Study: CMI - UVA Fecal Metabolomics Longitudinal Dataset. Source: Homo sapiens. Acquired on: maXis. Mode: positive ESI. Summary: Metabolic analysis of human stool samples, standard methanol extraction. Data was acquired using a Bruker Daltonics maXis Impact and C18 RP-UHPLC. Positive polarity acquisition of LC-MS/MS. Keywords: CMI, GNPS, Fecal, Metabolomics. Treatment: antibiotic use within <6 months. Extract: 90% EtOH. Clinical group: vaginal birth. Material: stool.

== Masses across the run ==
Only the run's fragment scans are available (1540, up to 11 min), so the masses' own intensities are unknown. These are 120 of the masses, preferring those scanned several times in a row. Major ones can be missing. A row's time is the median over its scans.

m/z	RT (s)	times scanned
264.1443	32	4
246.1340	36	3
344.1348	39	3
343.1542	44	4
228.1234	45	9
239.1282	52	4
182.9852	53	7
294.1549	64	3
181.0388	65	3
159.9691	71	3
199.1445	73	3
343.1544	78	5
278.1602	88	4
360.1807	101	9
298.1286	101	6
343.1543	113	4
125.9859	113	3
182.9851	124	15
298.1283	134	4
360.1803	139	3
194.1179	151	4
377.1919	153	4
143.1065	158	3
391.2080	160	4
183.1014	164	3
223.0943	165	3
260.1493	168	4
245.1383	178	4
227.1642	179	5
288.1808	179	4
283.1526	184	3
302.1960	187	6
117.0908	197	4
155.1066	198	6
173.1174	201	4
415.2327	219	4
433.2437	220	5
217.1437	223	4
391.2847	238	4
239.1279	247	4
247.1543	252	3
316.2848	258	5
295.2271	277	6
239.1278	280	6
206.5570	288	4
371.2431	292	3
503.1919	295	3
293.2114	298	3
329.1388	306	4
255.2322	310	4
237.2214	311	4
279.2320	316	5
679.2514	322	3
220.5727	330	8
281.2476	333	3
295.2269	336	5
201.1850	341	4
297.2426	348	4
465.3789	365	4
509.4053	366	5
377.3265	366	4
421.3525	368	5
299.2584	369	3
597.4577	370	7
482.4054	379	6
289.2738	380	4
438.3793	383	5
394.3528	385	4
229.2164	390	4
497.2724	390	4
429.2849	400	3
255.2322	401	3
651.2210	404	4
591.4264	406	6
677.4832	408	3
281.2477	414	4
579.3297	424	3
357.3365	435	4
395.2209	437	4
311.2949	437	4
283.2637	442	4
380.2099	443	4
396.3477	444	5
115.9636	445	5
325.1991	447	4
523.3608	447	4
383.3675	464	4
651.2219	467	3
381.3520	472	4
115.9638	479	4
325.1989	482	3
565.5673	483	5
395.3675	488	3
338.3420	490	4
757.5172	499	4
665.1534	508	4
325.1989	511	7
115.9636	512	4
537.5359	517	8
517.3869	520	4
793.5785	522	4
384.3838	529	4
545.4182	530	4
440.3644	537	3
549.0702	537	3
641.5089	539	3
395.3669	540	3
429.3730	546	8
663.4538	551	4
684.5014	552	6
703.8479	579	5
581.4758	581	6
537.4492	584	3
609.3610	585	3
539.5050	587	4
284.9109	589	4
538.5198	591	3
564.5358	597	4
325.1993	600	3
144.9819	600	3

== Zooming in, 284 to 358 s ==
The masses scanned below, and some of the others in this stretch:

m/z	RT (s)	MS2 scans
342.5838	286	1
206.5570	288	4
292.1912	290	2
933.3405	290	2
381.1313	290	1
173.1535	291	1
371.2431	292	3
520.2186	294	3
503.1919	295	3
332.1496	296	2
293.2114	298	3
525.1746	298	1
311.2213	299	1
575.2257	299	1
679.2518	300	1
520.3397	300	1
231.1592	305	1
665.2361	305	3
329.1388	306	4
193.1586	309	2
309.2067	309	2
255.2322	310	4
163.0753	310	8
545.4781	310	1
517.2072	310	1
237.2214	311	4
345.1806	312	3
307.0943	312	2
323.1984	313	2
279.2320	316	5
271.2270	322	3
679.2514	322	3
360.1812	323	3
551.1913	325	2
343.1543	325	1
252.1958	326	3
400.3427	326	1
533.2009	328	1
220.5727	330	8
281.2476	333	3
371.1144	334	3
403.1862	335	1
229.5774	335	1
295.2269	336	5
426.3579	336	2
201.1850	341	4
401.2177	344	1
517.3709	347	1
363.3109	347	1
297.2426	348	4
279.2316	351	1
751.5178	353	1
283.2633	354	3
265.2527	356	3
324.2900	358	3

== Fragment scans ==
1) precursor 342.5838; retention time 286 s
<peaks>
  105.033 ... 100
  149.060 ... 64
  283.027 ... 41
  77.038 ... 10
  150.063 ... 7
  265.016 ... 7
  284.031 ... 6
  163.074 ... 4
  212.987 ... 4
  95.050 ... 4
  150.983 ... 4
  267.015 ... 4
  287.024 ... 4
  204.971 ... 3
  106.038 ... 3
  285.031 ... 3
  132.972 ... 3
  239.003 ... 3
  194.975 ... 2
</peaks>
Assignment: Fragments with one fitting formula: 105.033 C7H5O+, 77.038 C6H5+. Possible markers: 105.033 (benzoyl). No confident formula. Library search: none.

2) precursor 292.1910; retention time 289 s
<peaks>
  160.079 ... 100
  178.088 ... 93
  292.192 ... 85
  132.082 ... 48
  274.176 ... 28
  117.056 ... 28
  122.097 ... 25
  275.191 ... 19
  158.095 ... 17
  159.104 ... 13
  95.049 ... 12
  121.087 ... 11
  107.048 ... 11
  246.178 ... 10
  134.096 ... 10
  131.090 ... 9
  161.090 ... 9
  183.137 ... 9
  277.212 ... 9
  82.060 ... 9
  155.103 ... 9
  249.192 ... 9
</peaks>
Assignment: Fragments with one fitting formula: 134.096 C9H12N+, 122.097 C8H12N+, 95.049 C6H7O+. No confident formula. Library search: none.

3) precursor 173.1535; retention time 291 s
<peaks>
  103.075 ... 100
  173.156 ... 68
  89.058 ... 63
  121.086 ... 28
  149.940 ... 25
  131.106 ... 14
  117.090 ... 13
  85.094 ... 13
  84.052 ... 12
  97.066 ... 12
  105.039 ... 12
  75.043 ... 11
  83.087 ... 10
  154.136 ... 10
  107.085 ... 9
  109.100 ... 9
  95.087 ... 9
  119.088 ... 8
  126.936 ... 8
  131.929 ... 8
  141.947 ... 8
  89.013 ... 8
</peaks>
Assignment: Mass differences fit C3H6 to 131.106, C4H8 to 117.090. Fragments with one fitting formula: 131.106 C7H15O2+, 103.075 C5H11O2+. No confident formula. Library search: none.

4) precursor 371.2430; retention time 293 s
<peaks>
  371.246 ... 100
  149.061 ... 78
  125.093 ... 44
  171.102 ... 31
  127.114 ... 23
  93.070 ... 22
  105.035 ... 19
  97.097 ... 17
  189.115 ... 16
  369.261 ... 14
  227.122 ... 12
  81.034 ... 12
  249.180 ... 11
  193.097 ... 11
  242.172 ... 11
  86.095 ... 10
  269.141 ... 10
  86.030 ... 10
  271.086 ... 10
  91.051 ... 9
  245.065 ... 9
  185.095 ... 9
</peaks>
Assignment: Fragments with one fitting formula: 171.102 C9H15O3+, 93.070 C7H9+. No confident formula. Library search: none.

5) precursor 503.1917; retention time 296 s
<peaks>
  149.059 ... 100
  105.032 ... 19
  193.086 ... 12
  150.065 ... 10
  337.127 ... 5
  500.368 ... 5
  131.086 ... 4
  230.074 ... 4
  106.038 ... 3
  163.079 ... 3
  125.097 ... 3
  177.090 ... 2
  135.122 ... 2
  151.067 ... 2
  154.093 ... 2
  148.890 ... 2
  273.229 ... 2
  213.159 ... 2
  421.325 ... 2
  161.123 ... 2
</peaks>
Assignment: Best ion formula, uncertain: C26H31O10+. A better scan would help confirm this.

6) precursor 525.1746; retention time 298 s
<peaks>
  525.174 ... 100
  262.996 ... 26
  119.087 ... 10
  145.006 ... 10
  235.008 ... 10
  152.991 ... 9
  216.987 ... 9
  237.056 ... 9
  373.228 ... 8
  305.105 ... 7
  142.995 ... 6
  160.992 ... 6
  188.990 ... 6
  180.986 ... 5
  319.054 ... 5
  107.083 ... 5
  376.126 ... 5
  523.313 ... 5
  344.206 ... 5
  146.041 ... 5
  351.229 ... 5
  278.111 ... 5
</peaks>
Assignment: Best ion formula, uncertain: C26H30NaO10+. This ion alone may not settle the call.

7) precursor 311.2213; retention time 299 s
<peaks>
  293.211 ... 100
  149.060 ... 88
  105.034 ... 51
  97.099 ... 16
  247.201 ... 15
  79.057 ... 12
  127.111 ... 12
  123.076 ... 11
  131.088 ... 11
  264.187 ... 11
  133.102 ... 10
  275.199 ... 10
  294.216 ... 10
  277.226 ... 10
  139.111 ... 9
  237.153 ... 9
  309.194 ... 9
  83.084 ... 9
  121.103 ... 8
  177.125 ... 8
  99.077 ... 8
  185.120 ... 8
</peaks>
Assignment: Mass differences fit H2O to 293.211. Assigned ions: 293.211 C18H29O3+, 149.060 C9H9O2+, 105.034 C7H5O+. Best ion formula, uncertain: C18H31O4+.

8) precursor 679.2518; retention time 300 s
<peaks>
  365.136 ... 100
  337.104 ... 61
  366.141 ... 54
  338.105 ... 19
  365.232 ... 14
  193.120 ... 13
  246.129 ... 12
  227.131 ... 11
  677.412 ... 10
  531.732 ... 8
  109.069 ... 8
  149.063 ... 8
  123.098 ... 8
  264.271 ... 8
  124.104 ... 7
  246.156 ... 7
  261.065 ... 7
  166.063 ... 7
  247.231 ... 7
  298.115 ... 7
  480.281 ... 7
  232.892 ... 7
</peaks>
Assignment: Best ion formula, uncertain: C36H35N6O8+. A better scan would help confirm this.

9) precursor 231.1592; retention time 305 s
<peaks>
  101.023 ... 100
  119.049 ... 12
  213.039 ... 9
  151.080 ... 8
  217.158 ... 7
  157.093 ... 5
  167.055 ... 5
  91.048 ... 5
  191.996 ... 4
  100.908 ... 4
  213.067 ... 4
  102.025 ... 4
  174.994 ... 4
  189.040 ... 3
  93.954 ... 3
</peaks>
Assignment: Assigned ions: 119.049 C8H7O+, 101.023 C4H5O3+. Likely formula C12H22O4 ([M+H]+, ion C12H23O4+).
Chance of each structure for C12H22O4 [M+H]+:
- Dibutyl succinate, CCCCOC(=O)CCC(=O)OCCCC 0.32
- 4-octoxy-4-oxobutanoic acid, CCCCCCCCOC(=O)CCC(=O)O 0.04
- none of these 0.64

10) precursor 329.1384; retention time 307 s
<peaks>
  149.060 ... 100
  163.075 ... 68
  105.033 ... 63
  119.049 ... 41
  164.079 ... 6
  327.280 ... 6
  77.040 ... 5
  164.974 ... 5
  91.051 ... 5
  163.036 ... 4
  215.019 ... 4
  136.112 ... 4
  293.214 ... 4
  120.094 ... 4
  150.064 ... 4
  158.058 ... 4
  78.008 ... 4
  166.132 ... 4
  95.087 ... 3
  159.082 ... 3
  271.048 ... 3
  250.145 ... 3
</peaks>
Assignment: Assigned ions: 163.075 C10H11O2+, 149.060 C9H9O2+, 105.033 C7H5O+. Tentatively 2-(2-benzoyloxyethoxy)ethyl 4-methylbenzoate, Cc1ccc(C(=O)OCCOCCOC(=O)c2ccccc2)cc1 (C19H20O5, [M+H]+).
Chance of each structure for C19H20O5 [M+H]+:
- 2-(2-benzoyloxyethoxy)ethyl 4-methylbenzoate, Cc1ccc(C(=O)OCCOCCOC(=O)c2ccccc2)cc1 0.58
- none of these 0.42

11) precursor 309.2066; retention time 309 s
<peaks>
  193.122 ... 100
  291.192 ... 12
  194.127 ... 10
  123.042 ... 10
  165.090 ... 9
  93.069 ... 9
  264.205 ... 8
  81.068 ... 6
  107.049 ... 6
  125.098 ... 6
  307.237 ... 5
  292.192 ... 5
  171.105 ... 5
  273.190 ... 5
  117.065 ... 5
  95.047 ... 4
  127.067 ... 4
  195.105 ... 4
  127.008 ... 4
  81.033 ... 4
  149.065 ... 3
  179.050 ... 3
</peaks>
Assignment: Ion formula C18H29O4+; adduct and structure open. A better scan would help confirm this.

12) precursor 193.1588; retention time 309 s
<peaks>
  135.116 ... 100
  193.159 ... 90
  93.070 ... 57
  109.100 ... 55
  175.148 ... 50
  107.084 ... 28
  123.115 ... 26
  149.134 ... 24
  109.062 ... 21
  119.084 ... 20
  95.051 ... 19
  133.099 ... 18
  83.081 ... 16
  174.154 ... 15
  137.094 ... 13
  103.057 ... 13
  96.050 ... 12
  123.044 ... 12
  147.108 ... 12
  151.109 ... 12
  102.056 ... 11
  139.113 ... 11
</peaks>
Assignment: Mass differences fit H2O to 175.148. Assigned product ions: 175.148 C13H19+, 135.116 C10H15+, 109.100 C8H13+, 93.070 C7H9+. Ion formula C13H21O+; adduct and structure open.

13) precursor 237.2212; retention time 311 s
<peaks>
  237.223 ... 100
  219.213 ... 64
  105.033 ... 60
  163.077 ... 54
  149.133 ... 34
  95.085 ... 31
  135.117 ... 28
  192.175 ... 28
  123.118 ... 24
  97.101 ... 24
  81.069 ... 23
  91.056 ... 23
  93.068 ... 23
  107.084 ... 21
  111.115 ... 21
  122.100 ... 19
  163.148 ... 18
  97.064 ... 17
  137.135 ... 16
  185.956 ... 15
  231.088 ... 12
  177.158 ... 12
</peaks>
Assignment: Fragments with one fitting formula: 163.148 C12H19+, 97.101 C7H13+. No confident formula. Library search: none.

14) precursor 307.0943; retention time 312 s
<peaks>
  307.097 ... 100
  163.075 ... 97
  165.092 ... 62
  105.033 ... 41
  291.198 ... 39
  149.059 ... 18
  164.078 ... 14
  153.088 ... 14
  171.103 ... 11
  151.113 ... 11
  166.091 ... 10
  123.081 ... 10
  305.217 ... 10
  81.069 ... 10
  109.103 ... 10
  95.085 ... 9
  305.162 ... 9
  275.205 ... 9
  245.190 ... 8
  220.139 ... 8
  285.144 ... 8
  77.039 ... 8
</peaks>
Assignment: Fragments with one fitting formula: 81.069 C6H9+. No confident formula. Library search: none.

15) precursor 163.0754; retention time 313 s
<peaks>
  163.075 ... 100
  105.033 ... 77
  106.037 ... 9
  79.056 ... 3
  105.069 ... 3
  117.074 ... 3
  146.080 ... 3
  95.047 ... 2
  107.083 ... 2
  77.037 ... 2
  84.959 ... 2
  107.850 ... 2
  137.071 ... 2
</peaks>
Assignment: Likely formula C10H10O2 ([M+H]+, ion C10H11O2+). A better scan would help confirm this.

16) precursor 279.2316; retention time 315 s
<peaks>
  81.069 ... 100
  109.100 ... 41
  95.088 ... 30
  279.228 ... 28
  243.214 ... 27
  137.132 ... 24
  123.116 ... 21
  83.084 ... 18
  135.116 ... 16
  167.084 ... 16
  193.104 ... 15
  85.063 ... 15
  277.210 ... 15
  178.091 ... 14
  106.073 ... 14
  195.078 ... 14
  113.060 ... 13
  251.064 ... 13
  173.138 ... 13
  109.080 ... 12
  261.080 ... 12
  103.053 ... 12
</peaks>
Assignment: Peaks explained: 137.132 C10H17+, 81.069 C6H9+. Ion formula C18H31O2+; adduct and structure open.

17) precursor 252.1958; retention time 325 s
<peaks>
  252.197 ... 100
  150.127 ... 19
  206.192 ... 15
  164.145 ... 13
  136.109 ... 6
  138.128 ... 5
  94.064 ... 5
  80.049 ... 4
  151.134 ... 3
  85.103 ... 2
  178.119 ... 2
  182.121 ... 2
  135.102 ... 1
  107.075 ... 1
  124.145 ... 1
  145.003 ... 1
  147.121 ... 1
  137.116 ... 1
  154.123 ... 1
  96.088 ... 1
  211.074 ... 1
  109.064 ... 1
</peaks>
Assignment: Fragments with one fitting formula: 150.127 C10H16N+, 80.049 C5H6N+. No confident formula. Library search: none.

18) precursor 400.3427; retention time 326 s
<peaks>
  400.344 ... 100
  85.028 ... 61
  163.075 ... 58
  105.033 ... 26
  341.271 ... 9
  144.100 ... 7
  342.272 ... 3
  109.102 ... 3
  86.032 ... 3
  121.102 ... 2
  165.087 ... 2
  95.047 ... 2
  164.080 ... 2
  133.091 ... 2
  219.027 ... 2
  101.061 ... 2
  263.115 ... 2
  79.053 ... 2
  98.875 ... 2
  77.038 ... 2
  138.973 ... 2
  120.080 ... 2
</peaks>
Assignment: Ranked ion formulas (unconfirmed): C23H46NO4+ 0.80. Top candidate: [M+H]+ of C23H45NO4. If C23H46NO4+: assigned ions: 163.075 C10H11O2+, 85.028 C4H5O2+. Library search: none.

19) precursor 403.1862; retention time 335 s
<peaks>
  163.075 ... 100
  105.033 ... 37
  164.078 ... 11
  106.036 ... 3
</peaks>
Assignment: Fragment formulas: 163.075 C10H11O2+, 105.033 C7H5O+. Best ion formula, uncertain: C21H27N2O6+.

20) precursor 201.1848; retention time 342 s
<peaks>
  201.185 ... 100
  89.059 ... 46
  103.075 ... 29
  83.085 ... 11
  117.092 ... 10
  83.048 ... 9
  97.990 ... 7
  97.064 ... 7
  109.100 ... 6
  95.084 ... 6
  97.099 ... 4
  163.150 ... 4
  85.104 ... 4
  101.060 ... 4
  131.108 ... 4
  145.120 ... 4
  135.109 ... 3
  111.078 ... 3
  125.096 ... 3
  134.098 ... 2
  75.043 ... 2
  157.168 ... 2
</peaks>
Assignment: Likely formula C12H24O2 ([M+H]+, ion C12H25O2+). A better scan would help confirm this.

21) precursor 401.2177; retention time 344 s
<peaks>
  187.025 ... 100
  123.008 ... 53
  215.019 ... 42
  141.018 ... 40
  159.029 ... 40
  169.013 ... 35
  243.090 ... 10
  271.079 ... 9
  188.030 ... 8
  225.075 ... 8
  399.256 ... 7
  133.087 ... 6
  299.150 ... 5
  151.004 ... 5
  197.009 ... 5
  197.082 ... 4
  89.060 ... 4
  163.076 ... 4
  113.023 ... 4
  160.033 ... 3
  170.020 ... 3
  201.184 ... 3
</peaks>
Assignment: Best ion formula, uncertain: C20H33O8+. A better scan would help confirm this.

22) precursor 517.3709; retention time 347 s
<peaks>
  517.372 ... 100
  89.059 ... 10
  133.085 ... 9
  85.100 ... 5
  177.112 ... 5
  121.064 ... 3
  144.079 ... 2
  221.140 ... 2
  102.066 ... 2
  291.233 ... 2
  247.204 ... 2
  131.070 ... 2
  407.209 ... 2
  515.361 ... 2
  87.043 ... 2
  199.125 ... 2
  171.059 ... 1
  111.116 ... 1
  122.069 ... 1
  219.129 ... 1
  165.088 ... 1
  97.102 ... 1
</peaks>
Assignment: Likely formula C26H54O8 ([M+Na]+, ion C26H54NaO8+). This ion alone may not settle the call.

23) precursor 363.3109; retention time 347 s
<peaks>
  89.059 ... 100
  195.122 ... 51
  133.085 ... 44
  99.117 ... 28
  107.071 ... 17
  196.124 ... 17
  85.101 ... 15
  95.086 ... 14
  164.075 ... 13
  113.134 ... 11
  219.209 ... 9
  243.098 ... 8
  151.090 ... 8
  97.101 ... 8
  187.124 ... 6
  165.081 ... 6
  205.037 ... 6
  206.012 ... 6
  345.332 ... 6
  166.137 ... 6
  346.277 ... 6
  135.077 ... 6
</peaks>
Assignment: Ion formula C20H43O5+; adduct and structure open. Likely class: Organooxygen compounds.

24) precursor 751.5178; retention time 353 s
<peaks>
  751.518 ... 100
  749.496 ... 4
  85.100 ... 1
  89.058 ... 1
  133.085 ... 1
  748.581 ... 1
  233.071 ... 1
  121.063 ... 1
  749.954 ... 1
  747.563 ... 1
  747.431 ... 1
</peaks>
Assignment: Ion formula C37H76NaO13+; adduct and structure open. This ion alone may not settle the call.

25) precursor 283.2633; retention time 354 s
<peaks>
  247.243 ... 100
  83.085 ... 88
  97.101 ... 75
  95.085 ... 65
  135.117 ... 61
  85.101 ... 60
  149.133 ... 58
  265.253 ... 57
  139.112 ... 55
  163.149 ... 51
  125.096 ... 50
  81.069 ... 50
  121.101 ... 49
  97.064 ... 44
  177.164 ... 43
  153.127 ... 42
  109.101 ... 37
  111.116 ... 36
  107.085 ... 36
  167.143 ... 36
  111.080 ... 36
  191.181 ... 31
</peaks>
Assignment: Mass differences fit H2O to 265.253, 2 H2O to 247.243. Assigned product ions: 135.117 C10H15+, 97.101 C7H13+, 95.085 C7H11+, 83.085 C6H11+. Ion formula C18H35O2+; adduct and structure open.

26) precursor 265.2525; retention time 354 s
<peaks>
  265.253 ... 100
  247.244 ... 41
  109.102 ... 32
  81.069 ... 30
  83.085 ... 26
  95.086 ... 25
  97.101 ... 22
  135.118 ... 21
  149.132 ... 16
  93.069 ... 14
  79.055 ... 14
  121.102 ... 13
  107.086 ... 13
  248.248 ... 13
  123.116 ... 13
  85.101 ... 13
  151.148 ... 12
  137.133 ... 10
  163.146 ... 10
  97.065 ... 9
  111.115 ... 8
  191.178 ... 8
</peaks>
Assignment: Peaks explained: 109.102 C8H13+, 95.086 C7H11+, 83.085 C6H11+, 81.069 C6H9+. Ion formula C18H33O+; adduct and structure open. Likely class: Fatty Acyls.

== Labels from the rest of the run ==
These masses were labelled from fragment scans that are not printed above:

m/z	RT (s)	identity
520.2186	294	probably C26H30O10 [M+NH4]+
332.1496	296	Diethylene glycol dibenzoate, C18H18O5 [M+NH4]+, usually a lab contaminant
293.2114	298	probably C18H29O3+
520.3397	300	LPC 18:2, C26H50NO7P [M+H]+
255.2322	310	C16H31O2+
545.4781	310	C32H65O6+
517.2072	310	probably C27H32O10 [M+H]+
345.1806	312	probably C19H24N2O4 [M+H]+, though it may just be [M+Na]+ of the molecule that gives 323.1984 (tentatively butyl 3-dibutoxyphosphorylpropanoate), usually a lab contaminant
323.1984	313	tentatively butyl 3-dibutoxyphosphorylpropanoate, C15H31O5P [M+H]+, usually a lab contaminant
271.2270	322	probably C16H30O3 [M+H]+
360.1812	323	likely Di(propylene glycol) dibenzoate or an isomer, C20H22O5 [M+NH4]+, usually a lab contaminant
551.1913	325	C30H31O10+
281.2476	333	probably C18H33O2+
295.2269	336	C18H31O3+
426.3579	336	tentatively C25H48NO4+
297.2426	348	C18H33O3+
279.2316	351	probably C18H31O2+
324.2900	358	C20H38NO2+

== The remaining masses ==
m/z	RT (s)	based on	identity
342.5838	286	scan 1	unlabelled
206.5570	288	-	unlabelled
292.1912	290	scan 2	unlabelled
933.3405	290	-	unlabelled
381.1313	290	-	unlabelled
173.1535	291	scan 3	unlabelled
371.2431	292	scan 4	unlabelled
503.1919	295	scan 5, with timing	probably [M+H]+ of the molecule that gives 520.2186 (C26H30O10)
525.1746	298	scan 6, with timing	probably [M+Na]+ of the molecule that gives 520.2186 (C26H30O10)
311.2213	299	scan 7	tentatively C18H31O4+
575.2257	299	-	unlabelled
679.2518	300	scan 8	tentatively C36H35N6O8+
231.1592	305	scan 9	probably C12H22O4 [M+H]+
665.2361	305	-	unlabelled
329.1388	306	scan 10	tentatively 2-(2-benzoyloxyethoxy)ethyl 4-methylbenzoate, C19H20O5 [M+H]+, usually a lab contaminant
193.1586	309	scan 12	probably C13H21O+
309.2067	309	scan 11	probably C18H29O4+
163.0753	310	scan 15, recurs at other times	probably C10H10O2 [M+H]+ (perhaps background, or a peak's tail)
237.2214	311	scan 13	unlabelled
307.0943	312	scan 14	unlabelled
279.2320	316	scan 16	probably C18H31O2+
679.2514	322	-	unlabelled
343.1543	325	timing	probably [M+H]+ of the molecule that gives 360.1812 (likely Di(propylene glycol) dibenzoate or an isomer), usually a lab contaminant
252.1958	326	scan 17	unlabelled
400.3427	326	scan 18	unlabelled
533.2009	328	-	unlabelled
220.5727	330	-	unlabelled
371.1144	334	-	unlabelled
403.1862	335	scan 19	tentatively C21H27N2O6+
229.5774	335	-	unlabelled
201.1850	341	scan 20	probably C12H24O2 [M+H]+
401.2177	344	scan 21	tentatively C20H33O8+
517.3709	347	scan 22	probably C26H54O8 [M+Na]+
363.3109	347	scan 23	C20H43O5+
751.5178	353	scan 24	probably C37H76NaO13+
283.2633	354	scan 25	C18H35O2+
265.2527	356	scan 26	C18H33O+

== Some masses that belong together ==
- At 294 s, 3 masses probably come from one molecule, C26H30O10: 520.2186 [M+NH4]+, 503.1919 [M+H]+ and 525.1746 [M+Na]+.
- At 323 s, 2 masses probably come from one molecule, likely Di(propylene glycol) dibenzoate or an isomer (C20H22O5), usually a lab contaminant: 360.1812 [M+NH4]+ and 343.1543 [M+H]+.